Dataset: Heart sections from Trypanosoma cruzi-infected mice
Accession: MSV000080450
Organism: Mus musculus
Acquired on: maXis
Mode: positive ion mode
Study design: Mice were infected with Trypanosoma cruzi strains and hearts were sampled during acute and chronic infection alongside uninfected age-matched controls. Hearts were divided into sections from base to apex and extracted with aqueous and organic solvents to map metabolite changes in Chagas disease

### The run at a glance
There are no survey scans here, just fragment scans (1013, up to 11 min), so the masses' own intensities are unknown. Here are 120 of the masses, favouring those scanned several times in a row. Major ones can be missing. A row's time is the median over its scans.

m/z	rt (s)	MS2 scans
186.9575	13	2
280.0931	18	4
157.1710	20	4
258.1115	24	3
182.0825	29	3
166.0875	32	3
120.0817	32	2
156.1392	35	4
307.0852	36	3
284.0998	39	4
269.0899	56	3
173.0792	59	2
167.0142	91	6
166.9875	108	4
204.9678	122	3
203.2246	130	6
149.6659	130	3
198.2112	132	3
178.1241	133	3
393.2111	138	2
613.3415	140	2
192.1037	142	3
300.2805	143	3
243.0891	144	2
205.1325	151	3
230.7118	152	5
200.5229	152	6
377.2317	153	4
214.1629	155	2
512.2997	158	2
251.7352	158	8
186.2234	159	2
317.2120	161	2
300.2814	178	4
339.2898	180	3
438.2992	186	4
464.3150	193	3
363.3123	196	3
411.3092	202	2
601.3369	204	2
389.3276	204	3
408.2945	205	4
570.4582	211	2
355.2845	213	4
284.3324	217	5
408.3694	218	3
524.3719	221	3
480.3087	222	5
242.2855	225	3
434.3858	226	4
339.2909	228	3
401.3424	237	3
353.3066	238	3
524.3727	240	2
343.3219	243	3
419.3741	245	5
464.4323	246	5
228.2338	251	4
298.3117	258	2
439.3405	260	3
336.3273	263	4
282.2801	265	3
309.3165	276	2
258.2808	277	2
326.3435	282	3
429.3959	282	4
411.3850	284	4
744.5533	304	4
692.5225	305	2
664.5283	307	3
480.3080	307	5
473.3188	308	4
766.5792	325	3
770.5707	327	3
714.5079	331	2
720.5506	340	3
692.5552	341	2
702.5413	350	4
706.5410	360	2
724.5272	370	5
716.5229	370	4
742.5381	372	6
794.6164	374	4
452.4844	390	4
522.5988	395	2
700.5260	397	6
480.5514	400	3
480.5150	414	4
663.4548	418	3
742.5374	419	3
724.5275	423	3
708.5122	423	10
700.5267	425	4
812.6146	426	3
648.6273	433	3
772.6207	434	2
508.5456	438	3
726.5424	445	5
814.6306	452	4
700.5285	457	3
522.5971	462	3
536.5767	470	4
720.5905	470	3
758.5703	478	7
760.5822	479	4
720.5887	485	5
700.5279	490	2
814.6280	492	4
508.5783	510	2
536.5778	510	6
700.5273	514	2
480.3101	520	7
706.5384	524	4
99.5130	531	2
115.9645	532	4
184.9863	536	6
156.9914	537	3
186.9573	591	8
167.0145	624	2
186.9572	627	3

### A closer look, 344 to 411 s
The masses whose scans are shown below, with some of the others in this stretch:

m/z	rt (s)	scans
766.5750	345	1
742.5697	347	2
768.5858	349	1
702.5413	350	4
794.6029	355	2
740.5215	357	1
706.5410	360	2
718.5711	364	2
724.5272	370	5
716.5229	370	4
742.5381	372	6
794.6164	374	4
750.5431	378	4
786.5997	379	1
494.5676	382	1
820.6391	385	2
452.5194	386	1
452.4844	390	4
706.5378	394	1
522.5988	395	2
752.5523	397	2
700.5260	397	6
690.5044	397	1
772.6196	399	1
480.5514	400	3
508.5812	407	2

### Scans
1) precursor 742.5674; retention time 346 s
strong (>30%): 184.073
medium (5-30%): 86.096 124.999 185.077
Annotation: Probably PC O-34:3, C42H80NO7P, as [M+H]+. Estimated probability 0.87.
Fragment ions:
  86.096 C5H12N+

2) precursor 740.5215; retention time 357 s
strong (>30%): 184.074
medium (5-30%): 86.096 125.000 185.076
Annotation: Ion formula C41H75NO8P+; adduct and structure open. Estimated probability 1.00. Likely class: Glycerophospholipids.
Fragment ions:
  86.096 C5H12N+

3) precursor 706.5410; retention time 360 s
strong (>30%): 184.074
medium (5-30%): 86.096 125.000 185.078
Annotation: Level 3: PC 30:0 | C38H76NO8P | [M+H]+. Sum composition; the individual chains are not resolved.
Fragment ions:
  86.096 C5H12N+

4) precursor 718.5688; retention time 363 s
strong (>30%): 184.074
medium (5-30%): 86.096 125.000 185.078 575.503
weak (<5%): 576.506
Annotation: Likely formula C40H80NO7P ([M+H]+, ion C40H81NO7P+). Estimated probability 0.96. Likely class: Glycerophospholipids.
Fragment ions:
  575.503 C37H67O4+
  86.096 C5H12N+

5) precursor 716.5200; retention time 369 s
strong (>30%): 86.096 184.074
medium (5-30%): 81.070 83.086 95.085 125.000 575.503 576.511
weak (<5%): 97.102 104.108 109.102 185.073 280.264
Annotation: Ion formula C39H75NO8P+; adduct and structure open. Estimated probability 0.99.
Fragment ions:
  576.511 C33H71NO4P+
  575.503 C37H67O4+
  109.102 C8H13+
  97.102 C7H13+
  95.085 C7H11+
  86.096 C5H12N+
  83.086 C6H11+
  81.070 C6H9+

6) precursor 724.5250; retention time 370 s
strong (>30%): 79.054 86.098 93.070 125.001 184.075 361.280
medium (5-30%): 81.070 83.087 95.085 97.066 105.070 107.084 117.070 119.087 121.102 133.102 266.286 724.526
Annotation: Ion formula C41H75NO7P+; adduct and structure open. Estimated probability 1.00.
Fragment ions:
  724.526 C41H75NO7P+ (precursor)
  266.286 C18H36N+
  133.102 C10H13+
  121.102 C9H13+
  119.087 C9H11+
  117.070 C9H9+
  107.084 C8H11+
  105.070 C8H9+
  97.066 C6H9O+
  95.085 C7H11+
  93.070 C7H9+
  86.098 C5H12N+
  83.087 C6H11+
  81.070 C6H9+
  79.054 C6H7+

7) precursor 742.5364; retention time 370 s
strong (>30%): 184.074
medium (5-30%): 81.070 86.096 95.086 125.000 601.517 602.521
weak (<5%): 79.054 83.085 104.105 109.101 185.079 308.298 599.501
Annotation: Ion formula C41H77NO8P+; adduct and structure open. Estimated probability 1.00. Likely class: Glycerophospholipids.
Fragment ions:
  601.517 C39H69O4+
  109.101 C8H13+
  95.086 C7H11+
  86.096 C5H12N+
  81.070 C6H9+

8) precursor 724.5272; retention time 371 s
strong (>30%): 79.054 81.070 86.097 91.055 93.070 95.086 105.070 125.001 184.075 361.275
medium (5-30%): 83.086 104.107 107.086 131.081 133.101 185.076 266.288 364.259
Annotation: Ion formula probably C41H75NO7P+. Estimated probability 0.69.
Fragment ions:
  364.259 C18H39NO4P+
  361.275 C23H37O3+
  133.101 C10H13+
  107.086 C8H11+
  105.070 C8H9+
  104.107 C5H14NO+
  95.086 C7H11+
  93.070 C7H9+
  91.055 C7H7+
  86.097 C5H12N+
  83.086 C6H11+
  81.070 C6H9+
  79.054 C6H7+

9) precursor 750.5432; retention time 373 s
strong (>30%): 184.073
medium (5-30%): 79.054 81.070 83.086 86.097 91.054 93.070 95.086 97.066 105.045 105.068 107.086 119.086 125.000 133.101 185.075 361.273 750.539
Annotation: Ion formula probably C43H77NO7P+. Estimated probability 0.87. Likely class: Glycerophospholipids.
Fragment ions:
  750.539 C43H77NO7P+ (precursor)
  361.273 C23H37O3+
  133.101 C10H13+
  119.086 C9H11+
  107.086 C8H11+
  105.068 C8H9+
  97.066 C6H9O+
  95.086 C7H11+
  93.070 C7H9+
  91.054 C7H7+
  86.097 C5H12N+
  83.086 C6H11+
  81.070 C6H9+
  79.054 C6H7+

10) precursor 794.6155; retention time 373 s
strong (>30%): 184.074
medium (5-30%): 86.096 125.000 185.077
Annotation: Likely formula C46H84NO7P ([M+H]+, ion C46H85NO7P+). Estimated probability 0.78. Likely class: Glycerophospholipids. A better scan would help confirm this.
Fragment ions:
  86.096 C5H12N+

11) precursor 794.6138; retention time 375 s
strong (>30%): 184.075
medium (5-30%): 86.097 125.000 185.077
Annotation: Likely formula C46H84NO7P ([M+H]+, ion C46H85NO7P+). Estimated probability 0.96. Likely class: Glycerophospholipids.
Fragment ions:
  86.097 C5H12N+

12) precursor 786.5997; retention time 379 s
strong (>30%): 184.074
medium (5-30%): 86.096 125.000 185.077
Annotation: [M+H]+ of PC 36:2, C44H84NO8P (rule-based lipid annotation). Only the total of carbons and double bonds is known.
Fragment ions:
  86.096 C5H12N+

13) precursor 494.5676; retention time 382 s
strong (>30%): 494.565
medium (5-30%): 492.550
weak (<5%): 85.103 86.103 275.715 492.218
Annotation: Ion formula probably C34H72N+.

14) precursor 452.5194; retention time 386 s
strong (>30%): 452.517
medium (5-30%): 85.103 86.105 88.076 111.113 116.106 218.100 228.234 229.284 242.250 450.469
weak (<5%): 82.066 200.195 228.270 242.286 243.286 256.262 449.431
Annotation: By mass alone: 88.076 C4H10NO+, 85.103 C6H13+. No confident formula. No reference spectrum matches.

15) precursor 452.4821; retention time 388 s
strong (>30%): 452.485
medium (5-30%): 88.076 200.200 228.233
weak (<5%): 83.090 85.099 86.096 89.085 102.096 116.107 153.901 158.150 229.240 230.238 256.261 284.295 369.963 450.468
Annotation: Ion formula probably C30H62NO+. Estimated probability 0.69.
Fragment ions:
  452.485 C30H62NO+ (precursor)
  284.295 C18H38NO+
  228.233 C14H30NO+
  200.200 C12H26NO+
  116.107 C6H14NO+
  88.076 C4H10NO+
  86.096 C5H12N+
Structure candidates for C30H61NO [M+H]+, most likely first:
  0.22 N-hexadecyltetradecanamide, CCCCCCCCCCCCCCCCNC(=O)CCCCCCCCCCCCC
  0.17 N-tetradecylhexadecanamide, CCCCCCCCCCCCCCCC(=O)NCCCCCCCCCCCCCC
  0.15 N-octadecyldodecanamide, CCCCCCCCCCCCCCCCCCNC(=O)CCCCCCCCCCC
  0.13 N-dodecyloctadecanamide, CCCCCCCCCCCCCCCCCC(=O)NCCCCCCCCCCCC
  0.33 something else

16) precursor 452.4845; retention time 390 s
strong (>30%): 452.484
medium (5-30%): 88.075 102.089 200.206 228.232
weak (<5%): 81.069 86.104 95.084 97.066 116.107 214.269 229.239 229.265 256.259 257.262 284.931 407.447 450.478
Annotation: Ion formula probably C30H62NO+. A better scan would help confirm this.

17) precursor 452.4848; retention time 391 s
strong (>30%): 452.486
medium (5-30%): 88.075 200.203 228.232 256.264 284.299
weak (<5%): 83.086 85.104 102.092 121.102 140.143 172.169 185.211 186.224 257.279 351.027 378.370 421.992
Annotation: Ion formula probably C30H62NO+. Estimated probability 0.67.
Fragment ions:
  452.486 C30H62NO+ (precursor)
  284.299 C18H38NO+
  256.264 C16H34NO+
  228.232 C14H30NO+
  200.203 C12H26NO+
  186.224 C12H28N+
  172.169 C10H22NO+
  140.143 C9H18N+
  121.102 C9H13+
  102.092 C5H12NO+
  88.075 C4H10NO+
  83.086 C6H11+

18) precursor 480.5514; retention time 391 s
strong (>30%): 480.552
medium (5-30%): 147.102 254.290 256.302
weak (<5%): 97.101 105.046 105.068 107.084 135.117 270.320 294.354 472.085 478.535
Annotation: Ion formula probably C33H70N+.

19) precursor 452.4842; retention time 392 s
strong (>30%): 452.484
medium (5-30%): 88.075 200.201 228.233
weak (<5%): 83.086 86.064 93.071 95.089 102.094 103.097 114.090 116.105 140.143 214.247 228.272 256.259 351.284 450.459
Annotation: Ion formula probably C30H62NO+. Estimated probability 0.62.
Fragment ions:
  452.484 C30H62NO+ (precursor)
  228.233 C14H30NO+
  200.201 C12H26NO+
  140.143 C9H18N+
  114.090 C6H12NO+
  93.071 C7H9+
  88.075 C4H10NO+
  83.086 C6H11+

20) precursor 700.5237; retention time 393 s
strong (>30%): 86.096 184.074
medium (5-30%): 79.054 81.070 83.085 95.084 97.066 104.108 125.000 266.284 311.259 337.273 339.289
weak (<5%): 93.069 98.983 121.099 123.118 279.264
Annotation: Ion formula probably C39H75NO7P+. Estimated probability 0.53.
Fragment ions:
  339.289 C21H39O3+
  337.273 C21H37O3+
  311.259 C19H35O3+
  266.284 C18H36N+
  123.118 C9H15+
  104.108 C5H14NO+
  98.983 H4O4P+
  97.066 C6H9O+
  95.084 C7H11+
  93.069 C7H9+
  86.096 C5H12N+
  83.085 C6H11+
  81.070 C6H9+
  79.054 C6H7+

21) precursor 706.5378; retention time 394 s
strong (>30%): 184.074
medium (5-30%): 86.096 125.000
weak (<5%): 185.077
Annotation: phosphatidylcholine; PC 30:0; C38H76NO8P; [M+H]+.
Fragment ions:
  86.096 C5H12N+

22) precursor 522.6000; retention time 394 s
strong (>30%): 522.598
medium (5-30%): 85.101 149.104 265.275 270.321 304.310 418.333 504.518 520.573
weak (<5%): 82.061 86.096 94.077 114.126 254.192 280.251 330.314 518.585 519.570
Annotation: Ion formula C36H76N+; adduct and structure open. A better scan would help confirm this.

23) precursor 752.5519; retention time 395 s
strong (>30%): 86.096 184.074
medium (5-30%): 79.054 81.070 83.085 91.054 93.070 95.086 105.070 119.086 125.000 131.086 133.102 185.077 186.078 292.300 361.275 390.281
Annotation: Likely formula C43H78NO7P ([M+H]+, ion C43H79NO7P+). Estimated probability 0.80. Likely class: Glycerophospholipids. A better scan would help confirm this.
Fragment ions:
  361.275 C23H37O3+
  292.300 C20H38N+
  133.102 C10H13+
  131.086 C10H11+
  119.086 C9H11+
  105.070 C8H9+
  95.086 C7H11+
  93.070 C7H9+
  91.054 C7H7+
  86.096 C5H12N+
  83.085 C6H11+
  81.070 C6H9+
  79.054 C6H7+

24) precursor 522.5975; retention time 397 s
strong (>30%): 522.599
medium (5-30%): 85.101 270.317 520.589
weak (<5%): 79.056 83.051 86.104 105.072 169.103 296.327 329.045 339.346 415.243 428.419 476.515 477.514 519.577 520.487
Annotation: Ion formula probably C36H76N+.

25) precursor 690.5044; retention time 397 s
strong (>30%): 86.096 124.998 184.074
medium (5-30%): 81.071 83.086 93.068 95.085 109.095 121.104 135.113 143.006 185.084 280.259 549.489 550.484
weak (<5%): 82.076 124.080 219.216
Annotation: Ion formula C37H73NO8P+; adduct and structure open. Estimated probability 0.98. Likely class: Glycerophospholipids.
Fragment ions:
  550.484 C34H64NO4+
  549.489 C35H65O4+
  95.085 C7H11+
  93.068 C7H9+
  86.096 C5H12N+
  83.086 C6H11+
  81.071 C6H9+

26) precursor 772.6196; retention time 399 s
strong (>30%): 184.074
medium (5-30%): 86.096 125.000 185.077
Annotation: Lipid: PC O-36:2 (C44H86NO7P, [M+H]+).
Fragment ions:
  86.096 C5H12N+

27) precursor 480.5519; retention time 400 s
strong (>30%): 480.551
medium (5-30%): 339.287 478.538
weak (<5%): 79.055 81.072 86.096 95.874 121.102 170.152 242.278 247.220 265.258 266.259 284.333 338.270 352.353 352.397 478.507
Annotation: Ion formula probably C33H70N+. A better scan would help confirm this.

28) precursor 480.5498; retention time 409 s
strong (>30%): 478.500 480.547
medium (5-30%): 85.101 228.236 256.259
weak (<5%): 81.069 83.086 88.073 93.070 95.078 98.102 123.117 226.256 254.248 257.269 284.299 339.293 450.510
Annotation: By mass alone: 85.101 C6H13+, 83.086 C6H11+. No confident formula. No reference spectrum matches.

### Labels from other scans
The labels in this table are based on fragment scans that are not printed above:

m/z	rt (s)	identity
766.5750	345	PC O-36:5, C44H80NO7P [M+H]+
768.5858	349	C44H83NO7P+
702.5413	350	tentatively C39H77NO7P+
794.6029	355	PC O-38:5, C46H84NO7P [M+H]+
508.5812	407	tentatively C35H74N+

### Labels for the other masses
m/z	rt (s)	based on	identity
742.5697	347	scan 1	likely PC O-34:3, C42H80NO7P [M+H]+
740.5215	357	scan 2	C41H75NO8P+
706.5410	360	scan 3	PC 30:0, C38H76NO8P [M+H]+
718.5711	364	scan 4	probably C40H80NO7P [M+H]+
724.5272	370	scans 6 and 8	C41H75NO7P+
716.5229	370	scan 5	C39H75NO8P+
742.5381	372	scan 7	C41H77NO8P+
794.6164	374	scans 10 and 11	probably C46H84NO7P [M+H]+
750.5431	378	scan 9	tentatively C43H77NO7P+
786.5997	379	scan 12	PC 36:2, C44H84NO8P [M+H]+
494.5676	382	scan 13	tentatively C34H72N+
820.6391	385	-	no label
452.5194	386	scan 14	no label
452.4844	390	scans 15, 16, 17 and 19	tentatively C30H62NO+
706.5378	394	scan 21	PC 30:0, C38H76NO8P [M+H]+
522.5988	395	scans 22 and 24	probably C36H76N+
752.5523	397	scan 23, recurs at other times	probably C43H78NO7P [M+H]+ (perhaps background, or a peak's tail)
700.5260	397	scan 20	tentatively C39H75NO7P+
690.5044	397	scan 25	C37H73NO8P+
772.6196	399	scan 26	PC O-36:2, C44H86NO7P [M+H]+
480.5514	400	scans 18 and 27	tentatively C33H70N+